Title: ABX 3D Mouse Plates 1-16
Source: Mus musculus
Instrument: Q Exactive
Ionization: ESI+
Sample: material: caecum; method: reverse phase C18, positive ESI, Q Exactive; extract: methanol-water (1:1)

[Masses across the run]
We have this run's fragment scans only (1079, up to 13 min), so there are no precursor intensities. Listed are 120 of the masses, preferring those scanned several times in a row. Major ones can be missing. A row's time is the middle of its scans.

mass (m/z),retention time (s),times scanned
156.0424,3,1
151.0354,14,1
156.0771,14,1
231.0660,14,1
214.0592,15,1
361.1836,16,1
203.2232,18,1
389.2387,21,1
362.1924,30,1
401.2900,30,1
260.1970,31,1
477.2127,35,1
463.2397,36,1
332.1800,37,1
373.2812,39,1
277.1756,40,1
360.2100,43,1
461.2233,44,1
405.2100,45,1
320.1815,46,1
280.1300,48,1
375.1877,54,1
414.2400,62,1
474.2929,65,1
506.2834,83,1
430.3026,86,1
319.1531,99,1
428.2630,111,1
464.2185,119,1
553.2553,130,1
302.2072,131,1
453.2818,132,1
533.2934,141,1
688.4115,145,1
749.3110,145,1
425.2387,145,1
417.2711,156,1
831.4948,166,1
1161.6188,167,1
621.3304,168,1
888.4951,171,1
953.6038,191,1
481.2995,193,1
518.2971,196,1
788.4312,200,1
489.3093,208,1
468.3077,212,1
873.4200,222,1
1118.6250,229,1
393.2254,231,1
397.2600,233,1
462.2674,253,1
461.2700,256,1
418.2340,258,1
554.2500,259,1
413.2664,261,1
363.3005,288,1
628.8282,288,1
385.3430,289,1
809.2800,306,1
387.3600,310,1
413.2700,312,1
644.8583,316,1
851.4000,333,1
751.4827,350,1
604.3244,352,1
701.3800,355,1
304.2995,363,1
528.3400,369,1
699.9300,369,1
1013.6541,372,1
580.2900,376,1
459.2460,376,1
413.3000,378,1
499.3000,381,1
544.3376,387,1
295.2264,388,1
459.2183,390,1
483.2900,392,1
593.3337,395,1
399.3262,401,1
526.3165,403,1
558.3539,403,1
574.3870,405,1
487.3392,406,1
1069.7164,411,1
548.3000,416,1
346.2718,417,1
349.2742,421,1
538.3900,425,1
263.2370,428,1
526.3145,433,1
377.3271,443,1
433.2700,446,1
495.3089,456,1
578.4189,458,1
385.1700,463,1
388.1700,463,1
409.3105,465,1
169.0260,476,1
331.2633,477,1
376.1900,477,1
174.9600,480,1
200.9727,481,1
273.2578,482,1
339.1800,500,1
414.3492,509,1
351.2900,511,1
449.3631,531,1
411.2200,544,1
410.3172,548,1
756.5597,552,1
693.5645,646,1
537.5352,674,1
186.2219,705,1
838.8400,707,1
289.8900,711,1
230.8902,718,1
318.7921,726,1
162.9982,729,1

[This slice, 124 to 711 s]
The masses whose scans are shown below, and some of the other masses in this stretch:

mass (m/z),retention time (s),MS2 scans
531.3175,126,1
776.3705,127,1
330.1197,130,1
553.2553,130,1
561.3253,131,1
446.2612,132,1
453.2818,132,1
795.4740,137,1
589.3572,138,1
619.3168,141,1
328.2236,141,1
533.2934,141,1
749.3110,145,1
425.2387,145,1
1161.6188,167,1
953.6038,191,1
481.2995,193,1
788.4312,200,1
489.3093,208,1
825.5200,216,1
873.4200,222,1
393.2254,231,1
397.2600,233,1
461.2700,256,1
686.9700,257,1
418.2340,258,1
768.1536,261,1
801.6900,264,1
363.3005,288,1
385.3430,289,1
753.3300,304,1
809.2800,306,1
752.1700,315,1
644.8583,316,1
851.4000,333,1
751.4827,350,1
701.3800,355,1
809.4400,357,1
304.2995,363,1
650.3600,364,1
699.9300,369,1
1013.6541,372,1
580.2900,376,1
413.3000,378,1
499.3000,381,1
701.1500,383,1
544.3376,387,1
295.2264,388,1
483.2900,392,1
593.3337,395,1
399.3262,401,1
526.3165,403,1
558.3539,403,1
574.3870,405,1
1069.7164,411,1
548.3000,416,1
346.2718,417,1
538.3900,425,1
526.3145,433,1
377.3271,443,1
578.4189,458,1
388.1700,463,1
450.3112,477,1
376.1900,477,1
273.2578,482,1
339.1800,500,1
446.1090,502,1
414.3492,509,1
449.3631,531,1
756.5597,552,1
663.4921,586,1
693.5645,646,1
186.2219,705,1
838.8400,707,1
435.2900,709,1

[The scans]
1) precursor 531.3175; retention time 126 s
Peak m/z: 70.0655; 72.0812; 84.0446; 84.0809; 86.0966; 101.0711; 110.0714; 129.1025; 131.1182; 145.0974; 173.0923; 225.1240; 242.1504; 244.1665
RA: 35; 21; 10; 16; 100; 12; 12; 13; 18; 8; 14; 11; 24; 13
Tentative formulas, best first: C28H43N4O6+, score 0.35. Small ions: 173.0923 C7H13N2O3+, 145.0974 C6H13N2O2+, 131.1182 C6H15N2O+, 129.1025 C6H13N2O+, 110.0714 C5H8N3+, 101.0711 C4H9N2O+, 86.0966 C5H12N+, 84.0809 C5H10N+, 84.0446 C4H6NO+, 72.0812 C4H10N+, 70.0655 C4H8N+. Possible markers: 86.0966 (leucine or isoleucine immonium), 84.0809 (lysine or pipecolate immonium), 70.0655 (proline immonium).

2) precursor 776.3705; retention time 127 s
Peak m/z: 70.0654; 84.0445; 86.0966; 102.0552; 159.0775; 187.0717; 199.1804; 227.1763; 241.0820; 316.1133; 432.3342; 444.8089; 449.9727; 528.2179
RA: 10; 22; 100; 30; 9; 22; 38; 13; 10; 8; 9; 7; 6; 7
Small ions: 102.0552 C4H8NO2+, 86.0966 C5H12N+, 84.0445 C4H6NO+, 70.0654 C4H8N+. Possible markers: 86.0966 (leucine or isoleucine immonium), 84.0445 (glutamate or glutamine fragment).

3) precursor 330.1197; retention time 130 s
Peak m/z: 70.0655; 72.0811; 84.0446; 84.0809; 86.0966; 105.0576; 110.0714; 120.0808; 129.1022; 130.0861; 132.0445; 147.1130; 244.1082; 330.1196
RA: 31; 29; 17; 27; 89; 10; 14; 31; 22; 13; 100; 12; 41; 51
Tentative formulas, best first: C15H16N5O4+, score 0.88. If right, neutral C15H15N5O4, [M+H]+. Assuming C15H16N5O4+: fragment formulas: 244.1082 C13H14N3O2+, 132.0445 C8H6NO+, 120.0808 C8H10N+, 110.0714 C5H8N3+, 84.0809 C5H10N+, 84.0446 C4H6NO+, 72.0811 C4H10N+, 70.0655 C4H8N+.

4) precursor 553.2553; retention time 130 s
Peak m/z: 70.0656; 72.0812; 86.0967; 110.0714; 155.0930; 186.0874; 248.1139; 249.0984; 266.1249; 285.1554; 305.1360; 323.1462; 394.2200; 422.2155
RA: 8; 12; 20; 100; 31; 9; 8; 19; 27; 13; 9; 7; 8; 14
Ion formula probably C23H37N8O6S+. (p = 0.83).
Peak formulas, by exact mass: 70.0656: C4H8N+; 72.0812: C4H10N+; 86.0967: C5H12N+; 110.0714: C5H8N3+; 155.0930: C6H11N4O+; 186.0874: C7H12N3O3+; 249.0984: C11H13N4O3+; 266.1249: C11H16N5O3+; 285.1554: C12H21N4O4+; 394.2200: C17H28N7O4+; 422.2155: C18H28N7O5+

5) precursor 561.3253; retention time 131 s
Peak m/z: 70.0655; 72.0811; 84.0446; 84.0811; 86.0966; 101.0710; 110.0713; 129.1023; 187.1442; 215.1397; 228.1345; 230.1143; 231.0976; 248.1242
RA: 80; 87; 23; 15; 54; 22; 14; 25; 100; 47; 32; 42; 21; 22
C24H45N6O9+; most likely C24H44N6O9 as [M+H]+. No structure assigned. (p = 0.71).
Peak formulas, by exact mass: 70.0655: C4H8N+; 72.0811: C4H10N+; 84.0446: C4H6NO+; 84.0811: C5H10N+; 86.0966: C5H12N+; 101.0710: C4H9N2O+; 110.0713: C5H8N3+; 129.1023: C6H13N2O+; 187.1442: C9H19N2O2+; 215.1397: C10H19N2O3+; 228.1345: C10H18N3O3+; 230.1143: C9H16N3O4+; 231.0976: C9H15N2O5+; 248.1242: C9H18N3O5+

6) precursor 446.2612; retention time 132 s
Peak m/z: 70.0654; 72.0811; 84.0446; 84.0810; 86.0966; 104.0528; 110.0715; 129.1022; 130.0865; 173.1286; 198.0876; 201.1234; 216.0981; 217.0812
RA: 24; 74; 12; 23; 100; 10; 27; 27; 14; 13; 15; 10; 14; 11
C19H36N5O7+; most likely C19H35N5O7 as [M+H]+. No structure assigned. (p = 0.92). Class: Polypeptides. A better scan would help confirm this.
Peak formulas, by exact mass: 70.0654: C4H8N+; 72.0811: C4H10N+; 84.0446: C4H6NO+; 84.0810: C5H10N+; 86.0966: C5H12N+; 110.0715: C5H8N3+; 129.1022: C6H13N2O+; 130.0865: C6H12NO2+; 173.1286: C8H17N2O2+; 198.0876: C8H12N3O3+; 201.1234: C9H17N2O3+; 216.0981: C8H14N3O4+; 217.0812: C6H11N5O4+•

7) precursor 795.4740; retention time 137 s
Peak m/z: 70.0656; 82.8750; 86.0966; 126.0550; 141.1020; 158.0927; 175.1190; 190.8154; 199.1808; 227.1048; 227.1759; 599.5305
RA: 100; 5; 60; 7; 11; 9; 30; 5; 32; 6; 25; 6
Ion formula probably C36H63N10O10+. Another ion of the same compound would help confirm this. (p = 0.67).
Peak formulas, by exact mass: 70.0656: C4H8N+; 86.0966: C5H12N+; 126.0550: C6H8NO2+; 141.1020: C7H13N2O+; 158.0927: C6H12N3O2+; 175.1190: C6H15N4O2+; 199.1808: C11H23N2O+; 227.1048: C11H11N6+; 227.1759: C12H23N2O2+

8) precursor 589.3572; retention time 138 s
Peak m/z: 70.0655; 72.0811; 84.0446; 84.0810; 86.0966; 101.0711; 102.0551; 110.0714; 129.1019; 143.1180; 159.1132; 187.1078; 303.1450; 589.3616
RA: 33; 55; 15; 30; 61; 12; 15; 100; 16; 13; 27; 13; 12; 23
Tentative formulas, best first: C26H49N6O9+, score 0.10. Small ions: 159.1132 C7H15N2O2+, 143.1180 C7H15N2O+, 110.0714 C5H8N3+, 102.0551 C4H8NO2+, 101.0711 C4H9N2O+, 86.0966 C5H12N+, 84.0810 C5H10N+, 84.0446 C4H6NO+, 72.0811 C4H10N+, 70.0655 C4H8N+. Possible markers: 110.0714 (histidine immonium), 86.0966 (leucine or isoleucine immonium), 84.0810 (lysine or pipecolate immonium).

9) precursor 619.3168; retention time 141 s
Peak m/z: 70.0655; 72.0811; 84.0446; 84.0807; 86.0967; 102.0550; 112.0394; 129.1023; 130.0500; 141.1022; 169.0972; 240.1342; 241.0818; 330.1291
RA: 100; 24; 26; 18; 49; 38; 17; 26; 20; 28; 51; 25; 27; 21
Tentative formulas, best first: C31H47N4O7S+, score 0.10. Small ions: 169.0972 C8H13N2O2+, 141.1022 C7H13N2O+, 130.0500 C5H8NO3+, 129.1023 C6H13N2O+, 112.0394 C5H6NO2+, 102.0550 C4H8NO2+, 86.0967 C5H12N+, 84.0807 C5H10N+, 84.0446 C4H6NO+, 72.0811 C4H10N+, 70.0655 C4H8N+. Possible markers: 86.0967 (leucine or isoleucine immonium), 84.0807 (lysine or pipecolate immonium), 84.0446 (glutamate or glutamine fragment).

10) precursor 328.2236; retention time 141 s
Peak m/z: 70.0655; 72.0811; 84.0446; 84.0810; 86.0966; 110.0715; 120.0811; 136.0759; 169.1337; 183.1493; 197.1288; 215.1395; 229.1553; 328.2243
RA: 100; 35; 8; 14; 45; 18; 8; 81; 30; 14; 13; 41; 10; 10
[M+H]+ of C16H29N3O4; a weak lead is Ile-Pro-Val, CCC(C)C(N)C(=O)N1CCCC1C(=O)NC(C(=O)O)C(C)C or something close to it. (p = 0.52).
Peak formulas, by exact mass: 70.0655: C4H8N+; 72.0811: C4H10N+; 84.0446: C4H6NO+; 84.0810: C5H10N+; 86.0966: C5H12N+; 110.0715: C5H8N3+; 120.0811: C8H10N+; 136.0759: C8H10NO+; 169.1337: C9H17N2O+; 183.1493: C10H19N2O+; 197.1288: C10H17N2O2+; 215.1395: C10H19N2O3+; 229.1553: C11H21N2O3+; 328.2243: C16H30N3O4+ precursor

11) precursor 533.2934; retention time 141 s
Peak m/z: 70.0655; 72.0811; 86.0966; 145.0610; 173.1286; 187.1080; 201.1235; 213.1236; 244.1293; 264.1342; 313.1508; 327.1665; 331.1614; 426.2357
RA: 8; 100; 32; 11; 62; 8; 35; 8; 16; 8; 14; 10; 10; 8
Ion formula probably C22H41N6O9+. (p = 0.56).
Peak formulas, by exact mass: 70.0655: C4H8N+; 72.0811: C4H10N+; 86.0966: C5H12N+; 145.0610: C5H9N2O3+; 173.1286: C8H17N2O2+; 187.1080: C8H15N2O3+; 201.1235: C9H17N2O3+; 213.1236: C10H17N2O3+; 244.1293: C10H18N3O4+; 264.1342: C13H18N3O3+; 331.1614: C13H23N4O6+; 426.2357: C19H32N5O6+

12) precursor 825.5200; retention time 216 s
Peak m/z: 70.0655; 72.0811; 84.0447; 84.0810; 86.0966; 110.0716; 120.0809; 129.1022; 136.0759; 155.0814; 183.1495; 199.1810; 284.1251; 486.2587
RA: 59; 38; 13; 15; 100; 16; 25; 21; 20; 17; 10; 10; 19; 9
Small ions: 136.0759 C8H10NO+, 129.1022 C6H13N2O+, 120.0809 C8H10N+, 110.0716 C5H8N3+, 86.0966 C5H12N+, 84.0810 C5H10N+, 84.0447 C4H6NO+, 72.0811 C4H10N+, 70.0655 C4H8N+. Possible markers: 136.0759 (tyrosine immonium), 120.0809 (phenylalanine immonium), 110.0716 (histidine immonium).

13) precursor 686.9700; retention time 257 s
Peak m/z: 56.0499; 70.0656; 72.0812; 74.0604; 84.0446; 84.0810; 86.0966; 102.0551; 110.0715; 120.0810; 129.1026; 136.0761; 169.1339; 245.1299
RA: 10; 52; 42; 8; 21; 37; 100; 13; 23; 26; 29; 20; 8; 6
Small ions: 169.1339 C9H17N2O+, 136.0761 C8H10NO+, 129.1026 C6H13N2O+, 120.0810 C8H10N+, 110.0715 C5H8N3+, 102.0551 C4H8NO2+, 86.0966 C5H12N+, 84.0810 C5H10N+, 84.0446 C4H6NO+, 74.0604 C3H8NO+, 72.0812 C4H10N+, 70.0656 C4H8N+, 56.0499 C3H6N+. Possible markers: 136.0761 (tyrosine immonium), 120.0810 (phenylalanine immonium), 110.0715 (histidine immonium).

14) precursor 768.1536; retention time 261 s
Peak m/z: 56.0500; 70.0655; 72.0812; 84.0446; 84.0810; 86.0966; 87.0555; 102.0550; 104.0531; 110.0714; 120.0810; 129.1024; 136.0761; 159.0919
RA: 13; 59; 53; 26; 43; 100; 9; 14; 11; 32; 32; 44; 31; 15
Small ions: 159.0919 C10H11N2+, 136.0761 C8H10NO+, 129.1024 C6H13N2O+, 120.0810 C8H10N+, 110.0714 C5H8N3+, 102.0550 C4H8NO2+, 87.0555 C3H7N2O+, 86.0966 C5H12N+, 84.0810 C5H10N+, 84.0446 C4H6NO+, 72.0812 C4H10N+, 70.0655 C4H8N+, 56.0500 C3H6N+. Possible markers: 159.0919 (tryptophan immonium), 136.0761 (tyrosine immonium), 120.0810 (phenylalanine immonium).

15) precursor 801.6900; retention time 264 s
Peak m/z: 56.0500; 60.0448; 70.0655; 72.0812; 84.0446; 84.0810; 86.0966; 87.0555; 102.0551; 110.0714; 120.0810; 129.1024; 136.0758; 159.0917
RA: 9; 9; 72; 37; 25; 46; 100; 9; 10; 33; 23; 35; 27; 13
Small ions: 159.0917 C10H11N2+, 136.0758 C8H10NO+, 129.1024 C6H13N2O+, 120.0810 C8H10N+, 110.0714 C5H8N3+, 102.0551 C4H8NO2+, 87.0555 C3H7N2O+, 86.0966 C5H12N+, 84.0810 C5H10N+, 84.0446 C4H6NO+, 72.0812 C4H10N+, 70.0655 C4H8N+, 60.0448 C2H6NO+, 56.0500 C3H6N+. Possible markers: 136.0758 (tyrosine immonium), 120.0810 (phenylalanine immonium), 110.0714 (histidine immonium).

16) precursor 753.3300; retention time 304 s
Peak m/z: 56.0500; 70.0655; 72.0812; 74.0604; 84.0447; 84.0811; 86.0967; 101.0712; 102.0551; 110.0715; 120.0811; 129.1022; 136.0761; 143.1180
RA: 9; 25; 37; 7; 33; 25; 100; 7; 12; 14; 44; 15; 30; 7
Small ions: 143.1180 C7H15N2O+, 136.0761 C8H10NO+, 129.1022 C6H13N2O+, 120.0811 C8H10N+, 110.0715 C5H8N3+, 102.0551 C4H8NO2+, 101.0712 C4H9N2O+, 86.0967 C5H12N+, 84.0811 C5H10N+, 84.0447 C4H6NO+, 74.0604 C3H8NO+, 72.0812 C4H10N+, 70.0655 C4H8N+, 56.0500 C3H6N+. Possible markers: 136.0761 (tyrosine immonium), 120.0811 (phenylalanine immonium), 86.0967 (leucine or isoleucine immonium).

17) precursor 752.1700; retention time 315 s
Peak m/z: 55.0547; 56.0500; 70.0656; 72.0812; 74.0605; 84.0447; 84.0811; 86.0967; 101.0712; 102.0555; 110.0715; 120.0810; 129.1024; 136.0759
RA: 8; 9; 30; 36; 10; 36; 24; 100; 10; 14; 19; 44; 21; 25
Small ions: 136.0759 C8H10NO+, 129.1024 C6H13N2O+, 120.0810 C8H10N+, 110.0715 C5H8N3+, 102.0555 C4H8NO2+, 101.0712 C4H9N2O+, 86.0967 C5H12N+, 84.0811 C5H10N+, 84.0447 C4H6NO+, 74.0605 C3H8NO+, 72.0812 C4H10N+, 70.0656 C4H8N+, 56.0500 C3H6N+, 55.0547 C4H7+. Possible markers: 136.0759 (tyrosine immonium), 120.0810 (phenylalanine immonium), 110.0715 (histidine immonium).

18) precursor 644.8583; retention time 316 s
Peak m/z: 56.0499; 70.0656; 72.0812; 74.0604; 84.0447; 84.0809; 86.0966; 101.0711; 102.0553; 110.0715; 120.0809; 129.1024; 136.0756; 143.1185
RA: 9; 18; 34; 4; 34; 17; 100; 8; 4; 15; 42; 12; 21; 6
Small ions: 143.1185 C7H15N2O+, 136.0756 C8H10NO+, 129.1024 C6H13N2O+, 120.0809 C8H10N+, 110.0715 C5H8N3+, 101.0711 C4H9N2O+, 86.0966 C5H12N+, 84.0809 C5H10N+, 84.0447 C4H6NO+, 72.0812 C4H10N+, 70.0656 C4H8N+, 56.0499 C3H6N+. Possible markers: 136.0756 (tyrosine immonium), 120.0809 (phenylalanine immonium), 110.0715 (histidine immonium).

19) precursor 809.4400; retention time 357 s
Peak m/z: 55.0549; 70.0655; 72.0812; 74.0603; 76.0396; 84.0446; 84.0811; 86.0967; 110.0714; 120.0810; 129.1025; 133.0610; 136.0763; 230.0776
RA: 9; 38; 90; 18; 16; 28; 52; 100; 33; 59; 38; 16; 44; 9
Small ions: 136.0763 C8H10NO+, 129.1025 C6H13N2O+, 120.0810 C8H10N+, 110.0714 C5H8N3+, 86.0967 C5H12N+, 84.0811 C5H10N+, 84.0446 C4H6NO+, 76.0396 C2H6NO2+, 74.0603 C3H8NO+, 72.0812 C4H10N+, 70.0655 C4H8N+, 55.0549 C4H7+. Possible markers: 136.0763 (tyrosine immonium), 120.0810 (phenylalanine immonium), 110.0714 (histidine immonium).

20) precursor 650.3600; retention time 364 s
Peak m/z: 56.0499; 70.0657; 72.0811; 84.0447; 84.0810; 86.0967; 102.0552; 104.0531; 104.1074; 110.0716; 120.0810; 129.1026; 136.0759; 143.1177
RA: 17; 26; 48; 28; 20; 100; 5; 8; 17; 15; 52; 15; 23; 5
Small ions: 136.0759 C8H10NO+, 129.1026 C6H13N2O+, 120.0810 C8H10N+, 110.0716 C5H8N3+, 104.1074 C5H14NO+, 102.0552 C4H8NO2+, 86.0967 C5H12N+, 84.0810 C5H10N+, 84.0447 C4H6NO+, 72.0811 C4H10N+, 70.0657 C4H8N+, 56.0499 C3H6N+. Possible markers: 136.0759 (tyrosine immonium), 120.0810 (phenylalanine immonium), 110.0716 (histidine immonium).

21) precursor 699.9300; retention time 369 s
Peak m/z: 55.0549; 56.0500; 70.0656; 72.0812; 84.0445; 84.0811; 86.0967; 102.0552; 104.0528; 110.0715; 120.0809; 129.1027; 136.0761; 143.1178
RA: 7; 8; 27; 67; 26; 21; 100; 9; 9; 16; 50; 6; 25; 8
Small ions: 143.1178 C7H15N2O+, 136.0761 C8H10NO+, 129.1027 C6H13N2O+, 120.0809 C8H10N+, 110.0715 C5H8N3+, 102.0552 C4H8NO2+, 86.0967 C5H12N+, 84.0811 C5H10N+, 84.0445 C4H6NO+, 72.0812 C4H10N+, 70.0656 C4H8N+, 56.0500 C3H6N+, 55.0549 C4H7+. Possible markers: 136.0761 (tyrosine immonium), 120.0809 (phenylalanine immonium), 110.0715 (histidine immonium).

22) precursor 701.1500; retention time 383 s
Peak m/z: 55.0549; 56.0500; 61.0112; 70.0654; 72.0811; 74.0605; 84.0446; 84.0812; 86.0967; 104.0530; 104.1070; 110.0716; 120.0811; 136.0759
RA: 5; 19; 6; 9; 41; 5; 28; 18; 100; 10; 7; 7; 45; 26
Small ions: 136.0759 C8H10NO+, 120.0811 C8H10N+, 110.0716 C5H8N3+, 104.1070 C5H14NO+, 86.0967 C5H12N+, 84.0812 C5H10N+, 84.0446 C4H6NO+, 74.0605 C3H8NO+, 72.0811 C4H10N+, 70.0654 C4H8N+, 56.0500 C3H6N+, 55.0549 C4H7+. Possible markers: 136.0759 (tyrosine immonium), 120.0811 (phenylalanine immonium), 86.0967 (leucine or isoleucine immonium).

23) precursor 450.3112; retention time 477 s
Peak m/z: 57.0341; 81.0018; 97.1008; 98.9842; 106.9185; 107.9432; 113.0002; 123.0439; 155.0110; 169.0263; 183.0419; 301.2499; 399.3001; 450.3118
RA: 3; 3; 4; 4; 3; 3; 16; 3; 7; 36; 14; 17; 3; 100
Small ions: 123.0439 C7H7O2+, 97.1008 C7H13+, 57.0341 C3H5O+.

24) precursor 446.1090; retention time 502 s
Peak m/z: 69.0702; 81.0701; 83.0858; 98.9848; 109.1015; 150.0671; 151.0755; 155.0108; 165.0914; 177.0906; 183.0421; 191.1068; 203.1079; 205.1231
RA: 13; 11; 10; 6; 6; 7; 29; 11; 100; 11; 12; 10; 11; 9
Tentative formulas, best first: C13H26N3O10P2+, score 0.09. Small ions: 109.1015 C8H13+, 83.0858 C6H11+, 81.0701 C6H9+, 69.0702 C5H9+.

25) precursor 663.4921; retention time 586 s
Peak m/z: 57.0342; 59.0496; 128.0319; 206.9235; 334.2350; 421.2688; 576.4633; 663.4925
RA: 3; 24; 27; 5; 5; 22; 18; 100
[M+Na]+ of C36H68N2O7; a weak lead is Topostin D (D640), CCCCCCCCCCCCCC(CC(=O)NCC(=O)NC(CO)C(=O)O)OC(=O)CCCCCCCCCCCC(C)C or something close to it. (p = 0.52).
Peak formulas, by exact mass: 57.0342: C3H5O+; 59.0496: C3H7O+; 128.0319: C3H7NNaO3+; 334.2350: C18H33NNaO3+; 421.2688: C21H38N2NaO5+; 576.4633: C35H62NO5+; 663.4925: C36H68N2NaO7+ precursor

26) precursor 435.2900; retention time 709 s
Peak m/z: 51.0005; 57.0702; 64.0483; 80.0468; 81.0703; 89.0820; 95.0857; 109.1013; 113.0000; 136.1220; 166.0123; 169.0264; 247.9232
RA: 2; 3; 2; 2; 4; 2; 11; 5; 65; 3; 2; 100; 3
Small ions: 109.1013 C8H13+, 95.0857 C7H11+.

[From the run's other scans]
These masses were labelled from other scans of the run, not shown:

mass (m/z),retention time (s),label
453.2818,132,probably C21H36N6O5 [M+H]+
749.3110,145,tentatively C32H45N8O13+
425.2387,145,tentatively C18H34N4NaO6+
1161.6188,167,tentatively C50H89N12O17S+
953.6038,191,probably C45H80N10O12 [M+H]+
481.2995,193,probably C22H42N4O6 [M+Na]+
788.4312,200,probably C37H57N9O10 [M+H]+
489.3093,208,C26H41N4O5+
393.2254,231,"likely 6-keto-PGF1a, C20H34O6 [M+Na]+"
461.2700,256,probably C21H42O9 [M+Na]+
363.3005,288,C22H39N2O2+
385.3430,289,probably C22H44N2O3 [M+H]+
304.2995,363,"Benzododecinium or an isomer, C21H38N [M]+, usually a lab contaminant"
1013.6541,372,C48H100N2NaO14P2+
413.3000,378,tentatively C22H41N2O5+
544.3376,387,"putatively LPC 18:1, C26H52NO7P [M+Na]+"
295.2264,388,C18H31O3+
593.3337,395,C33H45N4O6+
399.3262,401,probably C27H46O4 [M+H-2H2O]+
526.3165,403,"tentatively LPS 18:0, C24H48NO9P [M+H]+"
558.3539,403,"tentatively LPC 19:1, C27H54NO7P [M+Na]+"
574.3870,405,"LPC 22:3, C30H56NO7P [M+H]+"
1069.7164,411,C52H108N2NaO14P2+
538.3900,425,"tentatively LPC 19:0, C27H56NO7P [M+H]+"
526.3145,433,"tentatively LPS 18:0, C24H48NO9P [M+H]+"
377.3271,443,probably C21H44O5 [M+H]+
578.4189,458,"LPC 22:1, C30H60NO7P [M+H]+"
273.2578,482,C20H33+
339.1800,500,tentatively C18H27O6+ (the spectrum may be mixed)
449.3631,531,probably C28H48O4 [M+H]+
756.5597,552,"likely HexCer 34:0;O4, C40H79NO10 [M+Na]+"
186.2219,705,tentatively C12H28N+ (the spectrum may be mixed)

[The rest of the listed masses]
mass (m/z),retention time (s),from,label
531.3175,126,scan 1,unknown
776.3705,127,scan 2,unknown
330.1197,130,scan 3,unknown
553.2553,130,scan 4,tentatively C23H37N8O6S+
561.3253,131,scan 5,probably C24H44N6O9 [M+H]+
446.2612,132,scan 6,probably C19H35N5O7 [M+H]+
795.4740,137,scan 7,tentatively C36H63N10O10+
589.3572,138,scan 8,unknown
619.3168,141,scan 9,unknown
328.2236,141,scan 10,"tentatively Ile-Pro-Val or an isomer, C16H29N3O4 [M+H]+"
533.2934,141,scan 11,tentatively C22H41N6O9+
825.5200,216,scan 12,unknown
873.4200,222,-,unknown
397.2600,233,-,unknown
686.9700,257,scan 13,unknown
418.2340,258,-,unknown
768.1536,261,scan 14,unknown
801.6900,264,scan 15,unknown
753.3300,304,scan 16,unknown
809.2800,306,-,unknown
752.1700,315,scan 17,unknown
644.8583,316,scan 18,unknown
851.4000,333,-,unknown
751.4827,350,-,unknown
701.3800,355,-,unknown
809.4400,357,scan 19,unknown
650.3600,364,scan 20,unknown
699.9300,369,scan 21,unknown
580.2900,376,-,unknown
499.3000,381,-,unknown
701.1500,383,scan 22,unknown
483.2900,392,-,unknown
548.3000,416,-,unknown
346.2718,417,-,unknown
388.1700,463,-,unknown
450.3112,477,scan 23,unknown
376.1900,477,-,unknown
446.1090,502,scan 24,unknown
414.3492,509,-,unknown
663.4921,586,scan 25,"tentatively Topostin D (D640) or an isomer, C36H68N2O7 [M+Na]+"
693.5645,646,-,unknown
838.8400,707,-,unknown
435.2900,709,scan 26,unknown